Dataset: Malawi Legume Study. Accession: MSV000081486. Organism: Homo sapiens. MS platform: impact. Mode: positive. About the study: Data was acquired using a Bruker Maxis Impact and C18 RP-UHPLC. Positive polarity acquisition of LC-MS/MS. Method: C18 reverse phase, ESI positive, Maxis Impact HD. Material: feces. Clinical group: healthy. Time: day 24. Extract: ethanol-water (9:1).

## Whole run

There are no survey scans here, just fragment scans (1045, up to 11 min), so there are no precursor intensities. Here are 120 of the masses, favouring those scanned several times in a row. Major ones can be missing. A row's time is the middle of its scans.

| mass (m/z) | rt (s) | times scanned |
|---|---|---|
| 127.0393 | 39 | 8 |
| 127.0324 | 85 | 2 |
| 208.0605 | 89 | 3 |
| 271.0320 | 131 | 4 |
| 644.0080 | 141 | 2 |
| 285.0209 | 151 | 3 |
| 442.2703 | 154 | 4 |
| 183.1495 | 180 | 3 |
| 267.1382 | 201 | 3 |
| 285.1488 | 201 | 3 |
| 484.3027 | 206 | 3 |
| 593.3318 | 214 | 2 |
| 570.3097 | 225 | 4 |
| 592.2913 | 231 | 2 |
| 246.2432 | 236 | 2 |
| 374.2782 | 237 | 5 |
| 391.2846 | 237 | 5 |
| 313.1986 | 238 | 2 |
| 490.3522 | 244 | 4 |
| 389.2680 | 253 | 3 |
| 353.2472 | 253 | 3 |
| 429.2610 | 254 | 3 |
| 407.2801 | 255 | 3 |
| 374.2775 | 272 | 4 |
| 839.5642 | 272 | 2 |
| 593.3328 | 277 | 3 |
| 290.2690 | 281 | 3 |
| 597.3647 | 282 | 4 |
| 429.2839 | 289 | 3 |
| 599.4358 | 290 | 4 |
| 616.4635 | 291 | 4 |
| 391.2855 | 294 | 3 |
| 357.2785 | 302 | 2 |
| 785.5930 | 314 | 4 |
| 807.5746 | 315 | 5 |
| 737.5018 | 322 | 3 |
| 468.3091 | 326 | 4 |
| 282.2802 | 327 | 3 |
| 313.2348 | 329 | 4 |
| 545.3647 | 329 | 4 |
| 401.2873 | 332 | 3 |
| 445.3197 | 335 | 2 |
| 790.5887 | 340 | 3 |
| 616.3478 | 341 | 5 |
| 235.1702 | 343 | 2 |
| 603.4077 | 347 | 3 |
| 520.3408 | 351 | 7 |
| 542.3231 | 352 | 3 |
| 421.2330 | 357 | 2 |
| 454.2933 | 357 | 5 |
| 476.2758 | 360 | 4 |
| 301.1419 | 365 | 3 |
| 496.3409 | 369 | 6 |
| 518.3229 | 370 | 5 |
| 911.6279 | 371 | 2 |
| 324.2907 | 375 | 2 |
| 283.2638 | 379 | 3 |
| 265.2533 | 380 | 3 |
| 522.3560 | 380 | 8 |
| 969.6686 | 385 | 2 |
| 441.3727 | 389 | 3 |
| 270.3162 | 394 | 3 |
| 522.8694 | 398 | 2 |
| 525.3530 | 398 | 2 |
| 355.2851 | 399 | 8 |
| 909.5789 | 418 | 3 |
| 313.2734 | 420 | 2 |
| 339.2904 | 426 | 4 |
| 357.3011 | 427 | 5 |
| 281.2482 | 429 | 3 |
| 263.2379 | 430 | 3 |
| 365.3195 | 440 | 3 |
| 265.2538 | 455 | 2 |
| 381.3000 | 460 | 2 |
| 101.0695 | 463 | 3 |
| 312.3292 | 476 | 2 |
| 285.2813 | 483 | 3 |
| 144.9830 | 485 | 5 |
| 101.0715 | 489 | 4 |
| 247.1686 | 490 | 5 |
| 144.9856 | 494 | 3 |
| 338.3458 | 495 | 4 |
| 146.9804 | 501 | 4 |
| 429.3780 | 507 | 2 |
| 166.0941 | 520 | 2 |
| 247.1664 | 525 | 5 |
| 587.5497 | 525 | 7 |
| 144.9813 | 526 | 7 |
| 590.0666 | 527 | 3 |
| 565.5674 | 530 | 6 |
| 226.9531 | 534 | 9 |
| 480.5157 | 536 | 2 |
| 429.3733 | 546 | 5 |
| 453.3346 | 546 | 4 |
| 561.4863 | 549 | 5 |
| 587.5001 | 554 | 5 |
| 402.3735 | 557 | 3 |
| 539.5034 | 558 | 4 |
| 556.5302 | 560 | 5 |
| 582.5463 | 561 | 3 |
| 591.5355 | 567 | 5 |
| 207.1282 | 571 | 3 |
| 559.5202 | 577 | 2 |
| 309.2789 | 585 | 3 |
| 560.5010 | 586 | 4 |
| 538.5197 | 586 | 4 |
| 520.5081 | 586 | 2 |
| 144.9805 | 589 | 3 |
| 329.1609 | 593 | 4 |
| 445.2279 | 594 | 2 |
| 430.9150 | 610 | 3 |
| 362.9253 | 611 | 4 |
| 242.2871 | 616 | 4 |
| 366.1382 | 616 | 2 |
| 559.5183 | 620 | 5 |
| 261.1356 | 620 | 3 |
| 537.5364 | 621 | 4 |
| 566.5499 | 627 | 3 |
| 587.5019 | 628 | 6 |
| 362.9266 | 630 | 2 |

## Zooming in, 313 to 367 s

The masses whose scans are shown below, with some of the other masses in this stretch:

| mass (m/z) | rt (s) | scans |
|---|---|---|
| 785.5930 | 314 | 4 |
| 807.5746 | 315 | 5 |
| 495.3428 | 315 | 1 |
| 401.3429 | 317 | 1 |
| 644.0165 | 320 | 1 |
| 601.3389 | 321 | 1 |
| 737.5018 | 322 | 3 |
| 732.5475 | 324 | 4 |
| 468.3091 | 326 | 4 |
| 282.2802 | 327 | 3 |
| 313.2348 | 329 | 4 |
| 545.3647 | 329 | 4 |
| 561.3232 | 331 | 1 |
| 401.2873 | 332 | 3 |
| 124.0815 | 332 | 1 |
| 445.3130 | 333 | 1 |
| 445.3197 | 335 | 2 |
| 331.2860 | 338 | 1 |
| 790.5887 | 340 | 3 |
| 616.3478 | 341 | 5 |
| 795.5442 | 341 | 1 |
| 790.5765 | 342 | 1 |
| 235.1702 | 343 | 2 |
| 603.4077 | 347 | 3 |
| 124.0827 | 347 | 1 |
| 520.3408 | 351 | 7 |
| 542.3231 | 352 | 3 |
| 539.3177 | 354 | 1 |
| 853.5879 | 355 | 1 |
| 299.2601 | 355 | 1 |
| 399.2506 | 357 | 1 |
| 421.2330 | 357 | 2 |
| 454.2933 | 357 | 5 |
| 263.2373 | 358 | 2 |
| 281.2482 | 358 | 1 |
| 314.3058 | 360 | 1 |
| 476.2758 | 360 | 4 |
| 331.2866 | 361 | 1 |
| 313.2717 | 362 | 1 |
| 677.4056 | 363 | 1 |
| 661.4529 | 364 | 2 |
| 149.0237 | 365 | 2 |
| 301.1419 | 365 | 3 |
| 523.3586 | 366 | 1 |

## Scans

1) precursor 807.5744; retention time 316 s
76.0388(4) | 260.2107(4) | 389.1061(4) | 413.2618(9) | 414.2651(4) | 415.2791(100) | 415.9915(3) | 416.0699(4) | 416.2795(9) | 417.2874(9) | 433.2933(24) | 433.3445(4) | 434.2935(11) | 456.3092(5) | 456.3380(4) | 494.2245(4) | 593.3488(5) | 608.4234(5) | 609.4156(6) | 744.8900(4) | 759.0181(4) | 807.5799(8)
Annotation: Composition C48H80NaO8+; not identified further.

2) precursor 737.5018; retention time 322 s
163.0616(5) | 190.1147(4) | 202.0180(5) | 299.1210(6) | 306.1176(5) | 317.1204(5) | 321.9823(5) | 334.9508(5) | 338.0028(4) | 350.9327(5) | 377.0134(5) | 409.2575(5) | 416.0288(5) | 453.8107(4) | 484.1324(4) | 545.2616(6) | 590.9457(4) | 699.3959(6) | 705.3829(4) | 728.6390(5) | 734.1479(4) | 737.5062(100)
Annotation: Composition C36H74NaO13+; not identified further. This ion alone may not settle the call.

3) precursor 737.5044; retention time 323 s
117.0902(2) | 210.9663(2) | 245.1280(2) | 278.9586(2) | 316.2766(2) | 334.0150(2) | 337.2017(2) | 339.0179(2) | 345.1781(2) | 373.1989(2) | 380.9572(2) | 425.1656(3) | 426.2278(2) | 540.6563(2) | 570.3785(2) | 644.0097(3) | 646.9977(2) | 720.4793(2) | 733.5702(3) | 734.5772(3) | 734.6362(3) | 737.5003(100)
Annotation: Tentative composition C36H74NaO13+. This ion alone may not settle the call.

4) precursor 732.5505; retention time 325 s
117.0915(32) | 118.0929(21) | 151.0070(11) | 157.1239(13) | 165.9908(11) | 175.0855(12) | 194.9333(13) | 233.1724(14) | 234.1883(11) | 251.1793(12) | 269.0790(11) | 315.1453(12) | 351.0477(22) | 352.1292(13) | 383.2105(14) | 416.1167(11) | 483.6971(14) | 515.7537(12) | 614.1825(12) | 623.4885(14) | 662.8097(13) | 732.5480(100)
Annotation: Tentative composition C36H78NO13+. This scan alone may not settle the call.

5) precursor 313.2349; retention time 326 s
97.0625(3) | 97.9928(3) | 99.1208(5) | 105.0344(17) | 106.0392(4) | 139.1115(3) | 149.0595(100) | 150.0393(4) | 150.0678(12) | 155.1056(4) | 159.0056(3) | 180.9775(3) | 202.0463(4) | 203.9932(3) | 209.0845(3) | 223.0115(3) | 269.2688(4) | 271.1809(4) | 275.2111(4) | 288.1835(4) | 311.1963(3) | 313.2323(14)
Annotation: Tentative composition C18H33O4+. This scan alone may not settle the call. Confidence 0.80.
Fragment ions: 150.0678 = C9H10O2+• | 149.0595 = C9H9O2+ | 105.0344 = C7H5O+

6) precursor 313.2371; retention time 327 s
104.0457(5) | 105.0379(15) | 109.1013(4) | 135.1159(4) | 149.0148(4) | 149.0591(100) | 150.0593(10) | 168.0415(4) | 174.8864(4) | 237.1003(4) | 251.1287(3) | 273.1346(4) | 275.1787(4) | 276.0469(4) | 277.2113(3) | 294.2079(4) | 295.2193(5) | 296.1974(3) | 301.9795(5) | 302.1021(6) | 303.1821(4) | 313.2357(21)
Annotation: Likely formula C18H32O4 ([M+H]+, ion C18H33O4+). This scan alone may not settle the call. Confidence 0.71.
Fragment ions: 313.2357 = C18H33O4+ (precursor) | 149.0591 = C9H9O2+

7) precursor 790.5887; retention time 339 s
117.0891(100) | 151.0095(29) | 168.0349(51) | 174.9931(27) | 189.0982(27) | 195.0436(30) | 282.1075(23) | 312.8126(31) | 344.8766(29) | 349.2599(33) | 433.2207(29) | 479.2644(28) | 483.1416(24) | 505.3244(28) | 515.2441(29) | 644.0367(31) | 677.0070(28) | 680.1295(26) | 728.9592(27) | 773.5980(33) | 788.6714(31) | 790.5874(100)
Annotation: Tentative composition C39H84NO14+. This ion alone may not settle the call. Much of the strong signal is not assigned to this ion.

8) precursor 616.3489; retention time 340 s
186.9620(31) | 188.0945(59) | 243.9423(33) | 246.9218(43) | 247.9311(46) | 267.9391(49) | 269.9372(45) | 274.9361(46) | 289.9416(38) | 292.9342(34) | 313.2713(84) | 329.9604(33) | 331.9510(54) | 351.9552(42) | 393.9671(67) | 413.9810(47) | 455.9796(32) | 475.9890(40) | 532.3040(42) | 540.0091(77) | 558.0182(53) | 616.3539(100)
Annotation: Not annotated.

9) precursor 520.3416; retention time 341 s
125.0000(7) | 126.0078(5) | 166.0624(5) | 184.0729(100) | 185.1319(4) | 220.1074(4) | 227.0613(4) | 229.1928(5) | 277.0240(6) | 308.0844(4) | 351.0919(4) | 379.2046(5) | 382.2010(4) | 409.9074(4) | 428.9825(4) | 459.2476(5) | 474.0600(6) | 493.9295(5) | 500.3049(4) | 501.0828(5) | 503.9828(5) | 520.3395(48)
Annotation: A weak lead: LPC 18:2, C26H50NO7P, [M+H]+. Confidence 0.56.
Fragment ions: 520.3395 = C26H51NO7P+ (precursor) | 382.2010 = C16H33NO7P+ (loss of C10H18) | 185.1319 = C14H17+ | 184.0729 = C5H15NO4P+ | 166.0624 = C5H13NO3P+ | 125.0000 = C2H6O4P+

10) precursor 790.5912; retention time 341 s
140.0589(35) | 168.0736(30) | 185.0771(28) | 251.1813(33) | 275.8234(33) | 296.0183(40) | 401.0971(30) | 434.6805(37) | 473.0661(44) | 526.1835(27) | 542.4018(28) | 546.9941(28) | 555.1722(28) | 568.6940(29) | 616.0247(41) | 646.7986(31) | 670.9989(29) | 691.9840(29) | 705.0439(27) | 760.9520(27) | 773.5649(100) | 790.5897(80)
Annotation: Tentative composition C39H84NO14+. This ion alone may not settle the call. Much of the strong signal is not assigned to this ion.

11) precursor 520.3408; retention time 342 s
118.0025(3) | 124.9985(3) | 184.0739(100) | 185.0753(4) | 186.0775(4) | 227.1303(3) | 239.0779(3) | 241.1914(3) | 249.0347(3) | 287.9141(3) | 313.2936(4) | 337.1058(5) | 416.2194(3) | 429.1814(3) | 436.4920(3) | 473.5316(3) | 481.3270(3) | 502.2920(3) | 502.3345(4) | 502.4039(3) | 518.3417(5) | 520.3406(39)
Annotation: A weak lead: LPC 18:2, C26H50NO7P, [M+H]+. Confidence 0.58.
Fragment ions: 520.3406 = C26H51NO7P+ (precursor) | 184.0739 = C5H15NO4P+

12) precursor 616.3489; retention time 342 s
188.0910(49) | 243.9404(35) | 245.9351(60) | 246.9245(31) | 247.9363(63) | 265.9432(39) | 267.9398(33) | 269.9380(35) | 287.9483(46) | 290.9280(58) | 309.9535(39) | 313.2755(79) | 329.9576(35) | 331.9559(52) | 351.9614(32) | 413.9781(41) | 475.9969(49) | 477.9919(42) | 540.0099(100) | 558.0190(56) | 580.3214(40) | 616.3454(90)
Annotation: Tentative composition C27H55NO12P+. This scan alone may not settle the call. Much of the strong signal is not assigned to this ion.

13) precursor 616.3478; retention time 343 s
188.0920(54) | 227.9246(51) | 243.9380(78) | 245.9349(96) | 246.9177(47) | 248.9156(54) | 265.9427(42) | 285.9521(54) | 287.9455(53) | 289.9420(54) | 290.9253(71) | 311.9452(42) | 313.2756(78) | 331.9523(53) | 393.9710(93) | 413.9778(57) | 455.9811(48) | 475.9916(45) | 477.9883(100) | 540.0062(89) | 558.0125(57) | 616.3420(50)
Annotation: Tentative composition C27H55NO12P+. This scan alone may not settle the call. Much of the strong signal is not assigned to this ion.

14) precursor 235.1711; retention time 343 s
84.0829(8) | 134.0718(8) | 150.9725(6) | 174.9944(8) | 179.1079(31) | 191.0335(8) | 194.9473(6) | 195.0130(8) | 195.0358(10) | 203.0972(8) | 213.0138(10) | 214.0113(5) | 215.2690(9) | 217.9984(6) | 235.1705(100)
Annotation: Tentative composition C15H23O2+. This scan alone may not settle the call.

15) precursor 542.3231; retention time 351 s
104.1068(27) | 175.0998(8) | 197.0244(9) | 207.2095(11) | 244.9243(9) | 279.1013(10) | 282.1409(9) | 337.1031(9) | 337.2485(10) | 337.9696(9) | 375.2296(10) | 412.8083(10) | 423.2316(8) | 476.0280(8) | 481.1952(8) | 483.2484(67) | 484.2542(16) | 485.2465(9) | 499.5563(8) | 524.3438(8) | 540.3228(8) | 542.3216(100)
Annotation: Comes out with scan 9, and together they fit one molecule, C26H50NO7P, as [M+H]+ there and [M+Na]+ here. Likely the lipid LPC 18:2 (C26H50NO7P, [M+Na]+). This ion alone may not settle the call. Confidence 0.83.
Fragment ions: 542.3216 = C26H50NNaO7P+ (precursor) | 483.2484 = C23H41NaO7P+ (loss of C3H9N) | 423.2316 = C23H36O5P+ | 337.2485 = C17H38O4P+ | 175.0998 = C11H13NO+• | 104.1068 = C5H14NO+

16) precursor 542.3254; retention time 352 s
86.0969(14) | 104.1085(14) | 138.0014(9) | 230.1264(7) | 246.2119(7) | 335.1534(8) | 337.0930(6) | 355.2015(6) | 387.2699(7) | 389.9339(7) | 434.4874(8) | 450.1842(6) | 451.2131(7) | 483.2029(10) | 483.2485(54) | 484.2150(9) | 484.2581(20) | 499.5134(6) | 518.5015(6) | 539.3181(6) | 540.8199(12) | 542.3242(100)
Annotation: Appears at about the same time as scan 9, and the two masses fit one molecule, C26H50NO7P, as [M+H]+ there and [M+Na]+ here. That would make the ion C26H50NNaO7P+.

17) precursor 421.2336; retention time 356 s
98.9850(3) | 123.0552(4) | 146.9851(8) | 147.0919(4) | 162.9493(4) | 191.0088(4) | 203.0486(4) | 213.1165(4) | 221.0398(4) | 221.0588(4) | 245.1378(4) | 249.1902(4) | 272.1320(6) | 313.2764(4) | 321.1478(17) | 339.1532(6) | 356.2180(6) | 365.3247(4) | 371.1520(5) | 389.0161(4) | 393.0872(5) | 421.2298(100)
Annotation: Tentative composition C18H39NaO7P+.

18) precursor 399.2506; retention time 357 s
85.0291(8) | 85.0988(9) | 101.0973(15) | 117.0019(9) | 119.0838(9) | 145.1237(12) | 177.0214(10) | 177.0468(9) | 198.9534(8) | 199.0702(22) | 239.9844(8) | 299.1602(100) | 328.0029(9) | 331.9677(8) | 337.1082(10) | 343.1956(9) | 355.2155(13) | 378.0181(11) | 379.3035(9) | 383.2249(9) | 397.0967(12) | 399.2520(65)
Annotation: Tentatively Tri(butoxyethyl)phosphate, CCCCOCCOP(=O)(OCCOCCCC)OCCOCCCC or a related isomer (C18H39O7P, [M+H]+). Confidence 0.68.
Chance of each structure for C18H39O7P [M+H]+: Tri(butoxyethyl)phosphate, CCCCOCCOP(=O)(OCCOCCCC)OCCOCCCC (0.66) | tris[1-(2-methylpropoxy)ethyl] phosphate, CC(C)COC(C)OP(=O)(OC(C)OCC(C)C)OC(C)OCC(C)C (0.05) | other (0.29)
Fragment ions: 399.2520 = C18H40O7P+ (precursor) | 299.1602 = C12H28O6P+ (loss of C6H12O) | 145.1237 = C8H17O2+ | 101.0973 = C6H13O+ | 85.0291 = C4H5O2+

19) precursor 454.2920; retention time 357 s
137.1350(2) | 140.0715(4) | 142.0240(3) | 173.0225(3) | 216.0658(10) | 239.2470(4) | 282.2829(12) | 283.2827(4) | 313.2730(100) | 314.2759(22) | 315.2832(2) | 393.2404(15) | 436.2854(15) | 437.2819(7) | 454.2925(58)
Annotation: lysophosphatidylethanolamine; LPE 16:0; C21H44NO7P; [M+H]+.
Fragment ions: 454.2925 = C21H45NO7P+ (precursor) | 436.2854 = C21H43NO6P+ (loss of H2O) | 393.2404 = C19H38O6P+ (loss of C2H7NO) | 313.2730 = C19H37O3+ (loss of C2H8NO4P) | 140.0715 = C7H10NO2+

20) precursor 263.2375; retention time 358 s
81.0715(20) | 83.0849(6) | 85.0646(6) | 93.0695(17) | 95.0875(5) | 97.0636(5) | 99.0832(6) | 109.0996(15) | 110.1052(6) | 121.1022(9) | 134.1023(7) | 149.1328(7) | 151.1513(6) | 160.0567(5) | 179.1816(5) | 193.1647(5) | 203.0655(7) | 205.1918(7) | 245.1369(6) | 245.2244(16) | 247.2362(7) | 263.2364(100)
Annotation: Composition C18H31O+; not identified further. This scan alone may not settle the call.

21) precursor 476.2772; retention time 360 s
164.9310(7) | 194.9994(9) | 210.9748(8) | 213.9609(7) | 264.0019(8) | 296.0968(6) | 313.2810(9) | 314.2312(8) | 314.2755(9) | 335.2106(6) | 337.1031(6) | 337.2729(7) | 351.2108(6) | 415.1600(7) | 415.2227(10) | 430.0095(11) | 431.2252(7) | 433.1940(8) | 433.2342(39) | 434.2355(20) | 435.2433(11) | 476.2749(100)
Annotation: Appears at about the same time as scan 19, and together they fit one molecule, C21H44NO7P, as [M+H]+ there and [M+Na]+ here. A weak lead: LPE 16:0, C21H44NO7P, [M+Na]+.

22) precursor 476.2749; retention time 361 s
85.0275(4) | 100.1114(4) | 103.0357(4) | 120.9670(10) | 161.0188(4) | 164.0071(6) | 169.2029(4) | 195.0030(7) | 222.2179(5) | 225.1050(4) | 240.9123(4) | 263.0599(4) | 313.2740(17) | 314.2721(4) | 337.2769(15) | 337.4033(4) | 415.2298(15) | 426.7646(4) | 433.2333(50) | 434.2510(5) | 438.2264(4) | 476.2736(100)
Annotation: Elutes with scan 19, and the two masses fit one molecule, C21H44NO7P, as [M+H]+ there and [M+Na]+ here. A weak lead: LPE 16:0, C21H44NO7P, [M+Na]+. Confidence 0.58.
Fragment ions: 476.2736 = C21H44NNaO7P+ (precursor) | 433.2333 = C19H39NaO7P+ (loss of C2H5N) | 313.2740 = C19H37O3+ (loss of C2H7NNaO4P) | 195.0030 = C3H9NaO6P+ | 100.1114 = C6H14N+ | 85.0275 = C4H5O2+

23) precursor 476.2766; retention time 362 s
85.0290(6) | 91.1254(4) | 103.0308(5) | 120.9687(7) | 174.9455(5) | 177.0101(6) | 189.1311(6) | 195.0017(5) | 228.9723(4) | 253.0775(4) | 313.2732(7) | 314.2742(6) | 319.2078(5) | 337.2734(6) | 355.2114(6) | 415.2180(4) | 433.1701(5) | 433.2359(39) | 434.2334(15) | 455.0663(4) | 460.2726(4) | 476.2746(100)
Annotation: Elutes with scan 19, and together they fit one molecule, C21H44NO7P, as [M+H]+ there and [M+Na]+ here. Likely the lipid LPE 16:0 (C21H44NO7P, [M+Na]+). Confidence 0.70.
Fragment ions: 476.2746 = C21H44NNaO7P+ (precursor) | 433.2359 = C19H39NaO7P+ (loss of C2H5N) | 337.2734 = C19H38NaO3+ (loss of C2H6NO4P) | 313.2732 = C19H37O3+ (loss of C2H7NNaO4P) | 120.9687 = C2H2O4P+ | 85.0290 = C4H5O2+

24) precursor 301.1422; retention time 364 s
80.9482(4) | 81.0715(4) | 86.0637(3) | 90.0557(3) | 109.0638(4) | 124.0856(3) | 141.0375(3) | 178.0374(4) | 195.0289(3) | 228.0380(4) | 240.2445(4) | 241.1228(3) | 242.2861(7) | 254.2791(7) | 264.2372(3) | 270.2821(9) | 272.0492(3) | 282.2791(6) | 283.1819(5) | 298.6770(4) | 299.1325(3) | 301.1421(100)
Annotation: Tentative composition C16H22NaO4+. This scan alone may not settle the call.

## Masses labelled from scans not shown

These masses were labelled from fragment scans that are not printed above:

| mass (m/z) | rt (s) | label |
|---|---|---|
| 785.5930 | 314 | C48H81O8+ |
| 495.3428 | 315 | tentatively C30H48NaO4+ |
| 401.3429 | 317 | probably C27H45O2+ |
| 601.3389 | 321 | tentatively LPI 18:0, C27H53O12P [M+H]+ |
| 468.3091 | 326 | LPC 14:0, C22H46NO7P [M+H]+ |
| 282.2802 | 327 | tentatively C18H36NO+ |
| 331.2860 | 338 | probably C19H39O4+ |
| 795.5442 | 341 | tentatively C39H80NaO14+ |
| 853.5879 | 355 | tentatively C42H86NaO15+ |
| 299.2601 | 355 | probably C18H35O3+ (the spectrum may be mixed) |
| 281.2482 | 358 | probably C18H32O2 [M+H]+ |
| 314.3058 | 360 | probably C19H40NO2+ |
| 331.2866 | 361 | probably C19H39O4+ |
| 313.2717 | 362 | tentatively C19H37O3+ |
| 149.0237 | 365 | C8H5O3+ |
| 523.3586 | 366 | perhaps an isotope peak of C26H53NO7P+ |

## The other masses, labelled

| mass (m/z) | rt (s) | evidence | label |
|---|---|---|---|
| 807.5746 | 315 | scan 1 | probably C48H80NaO8+ |
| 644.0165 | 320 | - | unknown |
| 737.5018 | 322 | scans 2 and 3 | probably C36H74NaO13+ |
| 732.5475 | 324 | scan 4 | tentatively C36H78NO13+ |
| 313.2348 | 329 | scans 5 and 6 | probably C18H32O4 [M+H]+ |
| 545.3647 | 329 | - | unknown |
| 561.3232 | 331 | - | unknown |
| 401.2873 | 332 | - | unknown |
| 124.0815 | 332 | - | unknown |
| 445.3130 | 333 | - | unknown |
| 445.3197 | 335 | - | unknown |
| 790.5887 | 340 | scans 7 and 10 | tentatively C39H84NO14+ (the spectrum may be mixed) |
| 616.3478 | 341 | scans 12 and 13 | tentatively C27H55NO12P+ (the spectrum may be mixed) |
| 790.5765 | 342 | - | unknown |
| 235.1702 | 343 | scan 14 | tentatively C15H23O2+ |
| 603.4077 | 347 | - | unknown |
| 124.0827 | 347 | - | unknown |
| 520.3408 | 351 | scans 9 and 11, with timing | probably [M+H]+ of the molecule that gives 542.3231 (likely LPC 18:2) |
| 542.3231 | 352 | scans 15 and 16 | likely LPC 18:2, C26H50NO7P [M+Na]+ |
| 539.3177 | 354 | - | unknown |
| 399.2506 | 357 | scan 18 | tentatively Tri(butoxyethyl)phosphate or an isomer, C18H39O7P [M+H]+, usually a lab contaminant |
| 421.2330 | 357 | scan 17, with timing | probably [M+Na]+ of the molecule that gives 399.2506 (tentatively Tri(butoxyethyl)phosphate or an isomer), usually a lab contaminant |
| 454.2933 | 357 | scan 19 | LPE 16:0, C21H44NO7P [M+H]+ |
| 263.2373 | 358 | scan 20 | probably C18H31O+ |
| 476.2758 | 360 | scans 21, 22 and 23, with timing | probably [M+Na]+ of the molecule that gives 454.2933 (LPE 16:0) |
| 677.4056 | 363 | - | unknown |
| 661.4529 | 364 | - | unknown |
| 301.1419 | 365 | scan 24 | tentatively C16H22NaO4+ |

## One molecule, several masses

- At 352 s, 2 masses probably come from one molecule, likely LPC 18:2 (C26H50NO7P): 542.3231 [M+Na]+ and 520.3408 [M+H]+.
- At 357 s, 2 masses probably come from one molecule, tentatively Tri(butoxyethyl)phosphate or an isomer (C18H39O7P), usually a lab contaminant: 399.2506 [M+H]+ and 421.2330 [M+Na]+.
- At 357 s, 2 masses probably come from one molecule, LPE 16:0 (C21H44NO7P): 454.2933 [M+H]+ and 476.2758 [M+Na]+.